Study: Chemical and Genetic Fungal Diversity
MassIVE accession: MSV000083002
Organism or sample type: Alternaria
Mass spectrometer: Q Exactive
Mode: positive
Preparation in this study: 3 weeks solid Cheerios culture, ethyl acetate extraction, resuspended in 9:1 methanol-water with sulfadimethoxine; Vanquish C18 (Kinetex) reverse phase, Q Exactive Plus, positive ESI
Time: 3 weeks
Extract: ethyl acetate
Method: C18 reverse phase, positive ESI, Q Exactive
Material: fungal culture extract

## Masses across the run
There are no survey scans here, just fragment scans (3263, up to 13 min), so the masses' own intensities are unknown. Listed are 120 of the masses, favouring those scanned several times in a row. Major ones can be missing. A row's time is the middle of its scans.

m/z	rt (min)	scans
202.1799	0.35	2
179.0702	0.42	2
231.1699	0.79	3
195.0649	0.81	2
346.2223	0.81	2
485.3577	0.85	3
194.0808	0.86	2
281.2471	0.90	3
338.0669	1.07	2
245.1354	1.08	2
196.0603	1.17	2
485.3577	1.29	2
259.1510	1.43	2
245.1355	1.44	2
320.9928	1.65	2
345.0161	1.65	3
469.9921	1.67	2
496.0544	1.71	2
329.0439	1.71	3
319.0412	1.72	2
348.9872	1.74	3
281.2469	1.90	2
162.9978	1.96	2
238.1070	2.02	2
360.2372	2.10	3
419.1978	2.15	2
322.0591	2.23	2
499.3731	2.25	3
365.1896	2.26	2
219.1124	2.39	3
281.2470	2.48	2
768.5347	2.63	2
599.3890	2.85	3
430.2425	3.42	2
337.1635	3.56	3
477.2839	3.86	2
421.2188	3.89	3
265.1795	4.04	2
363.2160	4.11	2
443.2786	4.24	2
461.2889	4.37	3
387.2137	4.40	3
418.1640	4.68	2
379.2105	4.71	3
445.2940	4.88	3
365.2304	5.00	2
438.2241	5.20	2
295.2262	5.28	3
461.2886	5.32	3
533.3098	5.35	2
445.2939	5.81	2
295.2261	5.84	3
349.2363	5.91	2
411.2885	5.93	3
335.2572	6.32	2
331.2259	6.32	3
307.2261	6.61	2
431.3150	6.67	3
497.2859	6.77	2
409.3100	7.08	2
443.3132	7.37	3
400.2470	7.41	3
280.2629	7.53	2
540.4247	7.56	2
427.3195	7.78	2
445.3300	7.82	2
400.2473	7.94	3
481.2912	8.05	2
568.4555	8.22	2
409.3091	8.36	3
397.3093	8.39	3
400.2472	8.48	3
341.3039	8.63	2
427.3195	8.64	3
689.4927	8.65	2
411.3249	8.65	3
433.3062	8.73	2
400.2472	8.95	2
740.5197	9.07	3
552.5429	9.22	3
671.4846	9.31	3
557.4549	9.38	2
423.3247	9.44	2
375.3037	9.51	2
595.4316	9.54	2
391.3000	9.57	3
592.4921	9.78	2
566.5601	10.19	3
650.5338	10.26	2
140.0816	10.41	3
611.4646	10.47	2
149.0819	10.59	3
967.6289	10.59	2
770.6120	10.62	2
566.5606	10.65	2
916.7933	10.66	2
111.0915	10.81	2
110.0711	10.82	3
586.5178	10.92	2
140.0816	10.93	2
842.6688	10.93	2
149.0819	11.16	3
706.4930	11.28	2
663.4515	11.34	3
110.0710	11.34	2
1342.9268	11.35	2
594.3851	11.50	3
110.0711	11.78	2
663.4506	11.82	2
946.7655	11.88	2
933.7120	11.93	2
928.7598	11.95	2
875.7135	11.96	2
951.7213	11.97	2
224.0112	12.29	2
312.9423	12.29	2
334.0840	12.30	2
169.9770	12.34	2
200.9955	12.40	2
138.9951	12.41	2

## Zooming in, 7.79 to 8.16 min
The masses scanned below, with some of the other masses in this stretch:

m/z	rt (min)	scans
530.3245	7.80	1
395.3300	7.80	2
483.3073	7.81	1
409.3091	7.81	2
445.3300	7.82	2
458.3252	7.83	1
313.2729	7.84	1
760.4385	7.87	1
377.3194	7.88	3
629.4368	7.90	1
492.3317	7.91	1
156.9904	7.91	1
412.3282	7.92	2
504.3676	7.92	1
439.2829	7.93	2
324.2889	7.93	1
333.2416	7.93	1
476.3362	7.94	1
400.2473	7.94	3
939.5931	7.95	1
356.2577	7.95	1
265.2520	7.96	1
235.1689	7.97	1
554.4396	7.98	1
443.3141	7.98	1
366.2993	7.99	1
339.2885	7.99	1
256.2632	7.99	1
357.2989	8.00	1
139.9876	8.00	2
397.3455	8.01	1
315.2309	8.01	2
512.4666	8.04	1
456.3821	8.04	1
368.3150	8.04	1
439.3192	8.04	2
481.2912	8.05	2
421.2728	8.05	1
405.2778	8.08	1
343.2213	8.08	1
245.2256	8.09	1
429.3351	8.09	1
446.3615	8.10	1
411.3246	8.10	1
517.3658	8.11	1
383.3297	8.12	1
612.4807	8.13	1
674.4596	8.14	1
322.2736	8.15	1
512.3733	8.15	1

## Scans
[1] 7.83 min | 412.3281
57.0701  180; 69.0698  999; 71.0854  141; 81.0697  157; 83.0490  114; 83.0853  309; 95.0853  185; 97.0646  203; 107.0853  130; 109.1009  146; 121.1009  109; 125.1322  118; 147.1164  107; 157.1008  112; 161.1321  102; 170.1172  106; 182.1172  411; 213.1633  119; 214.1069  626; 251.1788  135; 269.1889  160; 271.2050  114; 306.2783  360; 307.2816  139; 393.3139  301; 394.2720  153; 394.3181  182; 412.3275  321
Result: Best ion formula, uncertain: C28H43O2+. What was isolated is the M+1 isotope of that ion.

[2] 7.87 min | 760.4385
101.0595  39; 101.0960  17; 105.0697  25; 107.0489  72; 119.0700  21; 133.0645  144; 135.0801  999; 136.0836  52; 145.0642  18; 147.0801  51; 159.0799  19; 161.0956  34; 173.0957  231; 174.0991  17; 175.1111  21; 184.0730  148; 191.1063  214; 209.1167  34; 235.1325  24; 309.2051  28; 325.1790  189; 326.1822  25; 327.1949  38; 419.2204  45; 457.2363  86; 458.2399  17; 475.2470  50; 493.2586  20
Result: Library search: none. No formula scored well. Low-mass fragments fit 135.0801 C9H11O+, 107.0489 C7H7O+.

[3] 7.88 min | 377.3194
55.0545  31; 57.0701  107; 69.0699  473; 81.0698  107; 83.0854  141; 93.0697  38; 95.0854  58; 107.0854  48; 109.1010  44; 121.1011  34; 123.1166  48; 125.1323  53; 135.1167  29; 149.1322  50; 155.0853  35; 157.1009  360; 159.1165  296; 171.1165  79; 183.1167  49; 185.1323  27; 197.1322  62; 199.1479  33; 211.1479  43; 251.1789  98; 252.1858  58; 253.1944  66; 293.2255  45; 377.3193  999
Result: Ion formula C28H41+; adduct and structure open.
Peak assignments:
  377.3193 C28H41+ precursor
  293.2255 C22H29+ loss of C6H12
  253.1944 C19H25+
  251.1789 C19H23+
  211.1479 C16H19+
  199.1479 C15H19+
  197.1322 C15H17+
  185.1323 C14H17+
  183.1167 C14H15+
  171.1165 C13H15+
  159.1165 C12H15+
  157.1009 C12H13+
  155.0853 C12H11+
  149.1322 C11H17+
  135.1167 C10H15+
  125.1323 C9H17+
  123.1166 C9H15+
  109.1010 C8H13+
  107.0854 C8H11+
  95.0854 C7H11+
  93.0697 C7H9+
  83.0854 C6H11+
  81.0698 C6H9+
  69.0699 C5H9+
  57.0701 C4H9+
  55.0545 C4H7+
Ranked candidates for C28H44O2 [M+H-2H2O]+:
  CC1=C(C=CC2=CCCC3(C)C2CCC3C(C)C=CC(C)C(C)C)CC(O)CC1O, p=0.06
  CC(C)C(C)C=CC(C)C1CCC2C3=C(CCC21C)C1(C)CCC(O)CC1(O)C=C3 (in silico), p=0.05
  none of these, p=0.89

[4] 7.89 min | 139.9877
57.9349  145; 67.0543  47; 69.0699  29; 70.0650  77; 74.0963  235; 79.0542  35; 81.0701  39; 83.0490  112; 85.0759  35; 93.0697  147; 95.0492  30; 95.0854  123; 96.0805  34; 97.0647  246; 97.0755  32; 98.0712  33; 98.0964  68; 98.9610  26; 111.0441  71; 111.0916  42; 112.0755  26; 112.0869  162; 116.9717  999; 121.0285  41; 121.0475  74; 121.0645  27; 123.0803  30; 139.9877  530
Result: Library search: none. No formula scored well.

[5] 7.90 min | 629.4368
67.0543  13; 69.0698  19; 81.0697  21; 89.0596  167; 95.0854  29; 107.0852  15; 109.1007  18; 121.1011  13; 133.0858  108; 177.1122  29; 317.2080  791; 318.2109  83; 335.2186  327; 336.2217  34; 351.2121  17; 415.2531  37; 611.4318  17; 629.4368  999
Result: Likely formula C36H62O7 ([M+Na]+, ion C36H62NaO7+). Class: Fatty Acyls. This scan alone may not settle the call.
Peak assignments:
  629.4368 C36H62NaO7+ precursor
  335.2186 C18H32NaO4+
  317.2080 C18H30NaO3+

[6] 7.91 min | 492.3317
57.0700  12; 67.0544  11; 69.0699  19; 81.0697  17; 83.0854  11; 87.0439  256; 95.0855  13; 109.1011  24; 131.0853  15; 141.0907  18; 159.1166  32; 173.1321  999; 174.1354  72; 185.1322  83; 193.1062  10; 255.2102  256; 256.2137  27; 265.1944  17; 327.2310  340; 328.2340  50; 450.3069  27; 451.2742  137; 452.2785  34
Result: Likely formula C28H42O6 ([M+NH4]+, ion C28H46NO6+). Class: Prenol lipids.
Peak assignments:
  327.2310 C22H31O2+
  255.2102 C19H27+
  185.1322 C14H17+
  173.1321 C13H17+
  87.0439 C4H7O2+
Ranked candidates for C28H42O6 [M+NH4]+:
  CC(=O)OCCOCCOCCOC(=O)C1(C)CCCC2(C)c3ccc(C(C)C)cc3CCC12 (in silico), p=0.21
  none of these, p=0.79

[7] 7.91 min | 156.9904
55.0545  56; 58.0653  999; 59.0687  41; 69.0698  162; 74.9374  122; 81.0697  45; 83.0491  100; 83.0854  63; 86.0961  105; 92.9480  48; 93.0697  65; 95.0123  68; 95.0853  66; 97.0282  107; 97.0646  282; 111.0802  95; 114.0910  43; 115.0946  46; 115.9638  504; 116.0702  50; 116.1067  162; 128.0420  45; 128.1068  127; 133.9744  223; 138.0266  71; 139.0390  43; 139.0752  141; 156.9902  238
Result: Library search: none. No formula scored well. Low-mass fragments fit 95.0123 C5H3O2+.

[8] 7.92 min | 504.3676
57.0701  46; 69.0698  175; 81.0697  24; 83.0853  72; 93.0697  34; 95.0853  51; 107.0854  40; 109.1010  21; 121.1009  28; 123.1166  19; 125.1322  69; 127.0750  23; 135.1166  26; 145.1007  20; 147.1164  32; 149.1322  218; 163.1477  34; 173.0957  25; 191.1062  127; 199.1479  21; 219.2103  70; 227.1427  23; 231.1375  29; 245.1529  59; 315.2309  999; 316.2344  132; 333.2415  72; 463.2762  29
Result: Likely formula C30H46O5 ([M+NH4]+, ion C30H50NO5+).
Peak assignments:
  333.2415 C21H33O3+
  315.2309 C21H31O2+
  245.1529 C16H21O2+
  219.2103 C16H27+
  191.1062 C12H15O2+
  149.1322 C11H17+
  125.1322 C9H17+
  107.0854 C8H11+
  95.0853 C7H11+
  83.0853 C6H11+
  69.0698 C5H9+
  57.0701 C4H9+

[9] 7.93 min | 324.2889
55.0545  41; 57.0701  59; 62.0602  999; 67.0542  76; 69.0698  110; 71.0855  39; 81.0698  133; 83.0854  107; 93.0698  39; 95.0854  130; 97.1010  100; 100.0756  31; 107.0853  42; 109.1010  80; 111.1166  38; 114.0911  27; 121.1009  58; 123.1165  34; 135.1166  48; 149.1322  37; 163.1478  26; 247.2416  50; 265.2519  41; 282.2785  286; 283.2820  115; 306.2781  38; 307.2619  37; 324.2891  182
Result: N-acylethanolamine; NAE 18:2; C20H37NO2; [M+H]+.
Peak assignments:
  324.2891 C20H38NO2+ precursor
  282.2785 C18H36NO+ loss of C2H2O
  265.2519 C18H33O+ loss of C2H5NO
  247.2416 C18H31+ loss of C2H7NO2
  135.1166 C10H15+
  109.1010 C8H13+
  107.0853 C8H11+
  97.1010 C7H13+
  95.0854 C7H11+
  83.0854 C6H11+
  81.0698 C6H9+
  69.0698 C5H9+
  67.0542 C5H7+
  62.0602 C2H8NO+
  57.0701 C4H9+
  55.0545 C4H7+

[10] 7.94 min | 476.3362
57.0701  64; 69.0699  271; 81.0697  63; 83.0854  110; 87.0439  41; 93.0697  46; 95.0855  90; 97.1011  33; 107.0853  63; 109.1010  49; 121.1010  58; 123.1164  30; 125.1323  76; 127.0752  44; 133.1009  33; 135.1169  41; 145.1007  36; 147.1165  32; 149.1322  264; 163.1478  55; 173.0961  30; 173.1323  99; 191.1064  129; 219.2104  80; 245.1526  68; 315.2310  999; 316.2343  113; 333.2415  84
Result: Best ion formula, uncertain: C28H46NO5+. Class: Prenol lipids.
Peak assignments:
  333.2415 C21H33O3+
  315.2310 C21H31O2+
  245.1526 C16H21O2+
  219.2104 C16H27+
  191.1064 C12H15O2+
  173.1323 C13H17+
  163.1478 C12H19+
  149.1322 C11H17+
  135.1169 C10H15+
  127.0752 C7H11O2+
  125.1323 C9H17+
  109.1010 C8H13+
  107.0853 C8H11+
  95.0855 C7H11+
  93.0697 C7H9+
  87.0439 C4H7O2+
  83.0854 C6H11+
  81.0697 C6H9+
  69.0699 C5H9+
  57.0701 C4H9+

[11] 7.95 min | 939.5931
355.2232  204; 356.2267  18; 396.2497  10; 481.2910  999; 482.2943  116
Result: Likely formula C28H42O5 ([2M+Na]+, ion C56H84NaO10+). Class: Prenol lipids. This ion alone may not settle the call.
Peak assignments:
  481.2910 C28H42NaO5+
  355.2232 C21H32NaO3+

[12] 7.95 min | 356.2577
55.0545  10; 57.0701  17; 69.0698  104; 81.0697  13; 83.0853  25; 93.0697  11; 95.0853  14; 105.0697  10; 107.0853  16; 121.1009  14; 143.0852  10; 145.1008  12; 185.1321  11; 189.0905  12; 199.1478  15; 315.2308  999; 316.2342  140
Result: Ion formula C23H34NO2+; adduct and structure open. This ion alone may not settle the call.
Peak assignments:
  315.2308 C21H31O2+ loss of C2H3N
  69.0698 C5H9+

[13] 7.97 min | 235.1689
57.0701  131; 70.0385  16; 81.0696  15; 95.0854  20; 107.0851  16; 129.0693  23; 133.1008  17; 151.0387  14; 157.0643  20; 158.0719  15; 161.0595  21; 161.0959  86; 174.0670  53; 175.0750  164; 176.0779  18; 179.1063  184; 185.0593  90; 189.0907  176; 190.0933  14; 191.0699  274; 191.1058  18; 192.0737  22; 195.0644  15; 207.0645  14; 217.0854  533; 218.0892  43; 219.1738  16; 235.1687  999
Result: Ion formula C15H23O2+; adduct and structure open. This scan alone may not settle the call.

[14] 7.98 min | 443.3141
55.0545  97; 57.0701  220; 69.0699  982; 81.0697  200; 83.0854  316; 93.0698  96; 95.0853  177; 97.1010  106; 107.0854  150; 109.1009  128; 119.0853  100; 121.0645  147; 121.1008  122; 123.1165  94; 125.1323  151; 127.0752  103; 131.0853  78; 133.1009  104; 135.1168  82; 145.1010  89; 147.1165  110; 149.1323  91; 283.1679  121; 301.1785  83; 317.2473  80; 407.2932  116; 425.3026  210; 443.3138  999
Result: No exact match. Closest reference: Ergosterol peroxide, CC(C)C(C)C=CC(C)C1CCC2C1(C)CCC1C23C=CC2(CC(O)CCC12C)OO3 ([M+H]+ 429.3363), shifted by +13.9793 (+O -H2). So [M+H]+ of C28H42O4. Treat the relationship as a lead only.
Peak assignments:
  443.3138 C28H43O4+ precursor
  407.2932 C28H39O2+ loss of 2 H2O
  283.1679 C19H23O2+
  149.1323 C11H17+
  147.1165 C11H15+
  145.1010 C11H13+
  135.1168 C10H15+
  133.1009 C10H13+
  131.0853 C10H11+
  123.1165 C9H15+
  121.0645 C8H9O+
  119.0853 C9H11+
  109.1009 C8H13+
  107.0854 C8H11+
  97.1010 C7H13+
  95.0853 C7H11+
  93.0698 C7H9+
  83.0854 C6H11+
  81.0697 C6H9+
  69.0699 C5H9+
  57.0701 C4H9+
  55.0545 C4H7+

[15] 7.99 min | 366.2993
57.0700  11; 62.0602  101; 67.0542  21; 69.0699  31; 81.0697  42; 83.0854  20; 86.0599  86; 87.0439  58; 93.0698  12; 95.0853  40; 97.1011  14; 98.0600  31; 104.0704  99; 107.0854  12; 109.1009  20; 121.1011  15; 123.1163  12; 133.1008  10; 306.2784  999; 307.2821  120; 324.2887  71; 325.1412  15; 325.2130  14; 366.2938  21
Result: Likely formula C22H39NO3 ([M+H]+, ion C22H40NO3+). Class: Fatty Acyls.
Peak assignments:
  324.2887 C20H38NO2+ loss of C2H2O
  306.2784 C20H36NO+ loss of C2H4O2
  104.0704 C4H10NO2+
  87.0439 C4H7O2+
  86.0599 C4H8NO+
  81.0697 C6H9+
  62.0602 C2H8NO+
Ranked candidates for C22H39NO3 [M+H]+:
  CCCCCC=CCC=CCCCCCCCC(=O)NCCOC(C)=O (in silico), p=0.22
  none of these, p=0.78

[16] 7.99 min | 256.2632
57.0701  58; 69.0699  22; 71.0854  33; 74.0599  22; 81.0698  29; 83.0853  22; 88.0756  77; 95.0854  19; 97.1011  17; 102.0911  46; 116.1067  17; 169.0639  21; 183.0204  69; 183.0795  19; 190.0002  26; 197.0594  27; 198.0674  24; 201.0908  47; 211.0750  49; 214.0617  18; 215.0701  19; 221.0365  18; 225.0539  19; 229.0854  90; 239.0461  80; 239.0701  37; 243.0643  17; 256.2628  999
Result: Ion formula C16H34NO+; adduct and structure open. This scan alone may not settle the call.

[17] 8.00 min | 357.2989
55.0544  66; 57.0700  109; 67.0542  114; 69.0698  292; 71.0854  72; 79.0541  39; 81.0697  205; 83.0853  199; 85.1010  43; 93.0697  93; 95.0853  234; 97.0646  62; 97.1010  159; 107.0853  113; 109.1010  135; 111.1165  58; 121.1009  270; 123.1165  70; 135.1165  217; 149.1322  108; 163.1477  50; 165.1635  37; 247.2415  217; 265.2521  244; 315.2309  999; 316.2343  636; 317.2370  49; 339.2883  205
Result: Ion formula C21H41O4+; adduct and structure open. Class: Glycerolipids.
Peak assignments:
  339.2883 C21H39O3+ loss of H2O
  265.2521 C18H33O+ loss of C3H8O3
  247.2415 C18H31+
  163.1477 C12H19+
  149.1322 C11H17+
  135.1165 C10H15+
  123.1165 C9H15+
  111.1165 C8H15+
  109.1010 C8H13+
  107.0853 C8H11+
  97.1010 C7H13+
  97.0646 C6H9O+
  95.0853 C7H11+
  93.0697 C7H9+
  85.1010 C6H13+
  83.0853 C6H11+
  81.0697 C6H9+
  71.0854 C5H11+
  69.0698 C5H9+
  67.0542 C5H7+
  57.0700 C4H9+
  55.0544 C4H7+

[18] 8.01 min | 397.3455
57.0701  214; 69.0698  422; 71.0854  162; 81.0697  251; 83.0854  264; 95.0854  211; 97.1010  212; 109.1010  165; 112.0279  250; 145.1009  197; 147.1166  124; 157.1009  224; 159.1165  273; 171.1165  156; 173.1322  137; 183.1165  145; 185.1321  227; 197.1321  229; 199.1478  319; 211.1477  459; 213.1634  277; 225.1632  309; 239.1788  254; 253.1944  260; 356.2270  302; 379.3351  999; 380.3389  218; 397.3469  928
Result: Ion formula C28H45O+; adduct and structure open. Class: Steroids and steroid derivatives.
Peak assignments:
  397.3469 C28H45O+ precursor
  379.3351 C28H43+ loss of H2O
  253.1944 C19H25+
  239.1788 C18H23+
  225.1632 C17H21+
  213.1634 C16H21+
  211.1477 C16H19+
  199.1478 C15H19+
  197.1321 C15H17+
  185.1321 C14H17+
  183.1165 C14H15+
  173.1322 C13H17+
  171.1165 C13H15+
  159.1165 C12H15+
  157.1009 C12H13+
  147.1166 C11H15+
  145.1009 C11H13+
  109.1010 C8H13+
  97.1010 C7H13+
  95.0854 C7H11+
  83.0854 C6H11+
  81.0697 C6H9+
  71.0854 C5H11+
  69.0698 C5H9+
  57.0701 C4H9+

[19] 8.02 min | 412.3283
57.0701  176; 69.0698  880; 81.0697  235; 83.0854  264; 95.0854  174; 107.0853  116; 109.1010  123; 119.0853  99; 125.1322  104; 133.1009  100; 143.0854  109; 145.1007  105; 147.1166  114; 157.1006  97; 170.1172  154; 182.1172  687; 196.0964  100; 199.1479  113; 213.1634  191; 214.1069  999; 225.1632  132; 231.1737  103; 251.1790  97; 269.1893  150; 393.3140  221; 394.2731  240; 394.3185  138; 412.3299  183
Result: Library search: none. No formula scored well. Precursor loses H2O to 394.3185. Low-mass fragments fit 170.1172 C9H16NO2+, 157.1006 C12H13+, 147.1166 C11H15+, 145.1007 C11H13+, 143.0854 C11H11+, 133.1009 C10H13+, 125.1322 C9H17+, 119.0853 C9H11+, 109.1010 C8H13+, 107.0853 C8H11+, 95.0854 C7H11+, 83.0854 C6H11+, 81.0697 C6H9+, 69.0698 C5H9+, 57.0701 C4H9+.

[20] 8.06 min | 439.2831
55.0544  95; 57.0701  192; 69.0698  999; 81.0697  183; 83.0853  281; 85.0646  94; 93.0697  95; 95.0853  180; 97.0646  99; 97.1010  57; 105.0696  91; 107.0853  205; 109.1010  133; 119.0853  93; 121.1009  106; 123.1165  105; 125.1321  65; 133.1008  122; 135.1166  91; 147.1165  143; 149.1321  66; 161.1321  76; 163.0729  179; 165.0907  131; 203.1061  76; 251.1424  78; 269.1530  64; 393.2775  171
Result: Best ion formula, uncertain: C28H39O4+.
Peak assignments:
  393.2775 C27H37O2+ loss of CH2O2
  269.1530 C18H21O2+
  251.1424 C18H19O+
  203.1061 C13H15O2+
  165.0907 C10H13O2+
  161.1321 C12H17+
  149.1321 C11H17+
  147.1165 C11H15+
  135.1166 C10H15+
  133.1008 C10H13+
  125.1321 C9H17+
  123.1165 C9H15+
  119.0853 C9H11+
  109.1010 C8H13+
  107.0853 C8H11+
  105.0696 C8H9+
  97.1010 C7H13+
  97.0646 C6H9O+
  95.0853 C7H11+
  93.0697 C7H9+
  85.0646 C5H9O+
  83.0853 C6H11+
  81.0697 C6H9+
  69.0698 C5H9+
  57.0701 C4H9+
  55.0544 C4H7+

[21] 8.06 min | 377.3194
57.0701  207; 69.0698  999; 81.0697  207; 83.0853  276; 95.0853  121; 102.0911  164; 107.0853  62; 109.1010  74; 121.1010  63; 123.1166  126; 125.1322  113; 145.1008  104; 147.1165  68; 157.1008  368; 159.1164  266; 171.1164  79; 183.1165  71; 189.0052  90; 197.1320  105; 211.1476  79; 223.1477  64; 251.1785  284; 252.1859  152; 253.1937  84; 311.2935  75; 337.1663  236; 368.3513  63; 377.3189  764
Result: Ion formula C28H41+; adduct and structure open. Class: Steroids and steroid derivatives.
Peak assignments:
  377.3189 C28H41+ precursor
  253.1937 C19H25+
  252.1859 C19H24+•
  251.1785 C19H23+
  223.1477 C17H19+
  211.1476 C16H19+
  197.1320 C15H17+
  183.1165 C14H15+
  171.1164 C13H15+
  159.1164 C12H15+
  157.1008 C12H13+
  147.1165 C11H15+
  145.1008 C11H13+
  125.1322 C9H17+
  123.1166 C9H15+
  109.1010 C8H13+
  107.0853 C8H11+
  95.0853 C7H11+
  83.0853 C6H11+
  81.0697 C6H9+
  69.0698 C5H9+
  57.0701 C4H9+

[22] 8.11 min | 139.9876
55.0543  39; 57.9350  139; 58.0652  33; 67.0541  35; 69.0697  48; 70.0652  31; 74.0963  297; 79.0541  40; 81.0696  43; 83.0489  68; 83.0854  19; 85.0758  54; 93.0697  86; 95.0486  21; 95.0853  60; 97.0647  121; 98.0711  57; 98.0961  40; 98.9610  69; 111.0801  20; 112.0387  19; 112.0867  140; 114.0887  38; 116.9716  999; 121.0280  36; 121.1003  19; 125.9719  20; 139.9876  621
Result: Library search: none. No formula scored well.

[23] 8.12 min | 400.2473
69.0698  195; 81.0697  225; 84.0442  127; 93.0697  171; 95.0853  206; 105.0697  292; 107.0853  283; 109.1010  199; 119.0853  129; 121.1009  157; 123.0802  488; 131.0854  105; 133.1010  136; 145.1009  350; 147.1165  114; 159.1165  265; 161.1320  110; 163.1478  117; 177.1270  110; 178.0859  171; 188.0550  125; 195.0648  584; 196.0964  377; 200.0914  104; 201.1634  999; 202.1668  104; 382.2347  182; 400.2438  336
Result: Likely formula C24H33NO4 ([M+H]+, ion C24H34NO4+).
Peak assignments:
  400.2438 C24H34NO4+ precursor
  201.1634 C15H21+
  200.0914 C9H14NO4+
  196.0964 C10H14NO3+
  195.0648 C10H11O4+
  178.0859 C10H12NO2+
  177.1270 C12H17O+
  163.1478 C12H19+
  161.1320 C12H17+
  159.1165 C12H15+
  147.1165 C11H15+
  145.1009 C11H13+
  133.1010 C10H13+
  131.0854 C10H11+
  123.0802 C8H11O+
  119.0853 C9H11+
  109.1010 C8H13+
  107.0853 C8H11+
  105.0697 C8H9+
  95.0853 C7H11+
  93.0697 C7H9+
  84.0442 C4H6NO+
  81.0697 C6H9+
  69.0698 C5H9+

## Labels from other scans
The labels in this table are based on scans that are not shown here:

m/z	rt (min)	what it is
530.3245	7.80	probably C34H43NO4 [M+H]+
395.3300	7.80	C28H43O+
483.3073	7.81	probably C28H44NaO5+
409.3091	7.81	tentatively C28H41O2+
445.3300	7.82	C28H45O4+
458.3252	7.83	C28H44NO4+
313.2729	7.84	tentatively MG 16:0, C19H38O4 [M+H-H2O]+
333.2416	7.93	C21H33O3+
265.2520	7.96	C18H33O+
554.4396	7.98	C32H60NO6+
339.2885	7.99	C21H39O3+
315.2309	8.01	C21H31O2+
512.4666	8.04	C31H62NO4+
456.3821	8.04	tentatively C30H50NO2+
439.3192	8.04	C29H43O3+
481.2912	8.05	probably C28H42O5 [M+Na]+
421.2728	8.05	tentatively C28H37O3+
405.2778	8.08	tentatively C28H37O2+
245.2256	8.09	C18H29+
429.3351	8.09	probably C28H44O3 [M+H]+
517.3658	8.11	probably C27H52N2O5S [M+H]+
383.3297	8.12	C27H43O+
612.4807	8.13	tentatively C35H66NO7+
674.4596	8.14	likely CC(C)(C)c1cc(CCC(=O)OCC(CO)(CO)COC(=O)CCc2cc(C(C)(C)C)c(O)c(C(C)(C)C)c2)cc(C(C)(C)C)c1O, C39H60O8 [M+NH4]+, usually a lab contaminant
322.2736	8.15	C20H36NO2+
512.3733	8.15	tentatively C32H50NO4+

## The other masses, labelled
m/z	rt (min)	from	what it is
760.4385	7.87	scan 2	unassigned
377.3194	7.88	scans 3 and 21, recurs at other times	C28H41+ (perhaps background, or a peak's tail)
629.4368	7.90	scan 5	probably C36H62O7 [M+Na]+
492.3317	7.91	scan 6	probably C28H42O6 [M+NH4]+
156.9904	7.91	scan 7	unassigned
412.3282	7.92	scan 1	perhaps an isotope peak of C28H43O2+
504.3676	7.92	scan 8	probably C30H46O5 [M+NH4]+
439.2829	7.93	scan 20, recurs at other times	tentatively C28H39O4+ (perhaps background, or a peak's tail)
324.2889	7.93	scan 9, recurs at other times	NAE 18:2, C20H37NO2 [M+H]+ (perhaps background, or a peak's tail)
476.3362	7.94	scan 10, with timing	probably [M+NH4]+ of the molecule that gives 939.5931 (C28H42O5)
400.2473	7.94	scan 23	probably C24H33NO4 [M+H]+
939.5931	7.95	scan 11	probably C28H42O5 [2M+Na]+
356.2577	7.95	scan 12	probably C23H34NO2+
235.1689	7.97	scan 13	probably C15H23O2+
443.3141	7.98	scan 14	probably C28H42O4 [M+H]+
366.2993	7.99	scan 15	probably C22H39NO3 [M+H]+
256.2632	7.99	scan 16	probably C16H34NO+
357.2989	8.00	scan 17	C21H41O4+
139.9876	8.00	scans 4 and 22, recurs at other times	unassigned (perhaps background, or a peak's tail)
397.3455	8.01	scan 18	C28H45O+
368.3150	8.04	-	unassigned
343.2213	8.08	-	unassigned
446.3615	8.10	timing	probably [M+NH4]+ of the molecule that gives 429.3351 (C28H44O3)
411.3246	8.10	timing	probably [M+H-H2O]+ of the molecule that gives 429.3351 (C28H44O3)

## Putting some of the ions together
- At 7.95 min, 2 masses probably come from one molecule, C28H42O5: 939.5931 [2M+Na]+ and 476.3362 [M+NH4]+.
- At 8.09 min, 3 masses probably come from one molecule, C28H44O3: 429.3351 [M+H]+, 446.3615 [M+NH4]+ and 411.3246 [M+H-H2O]+.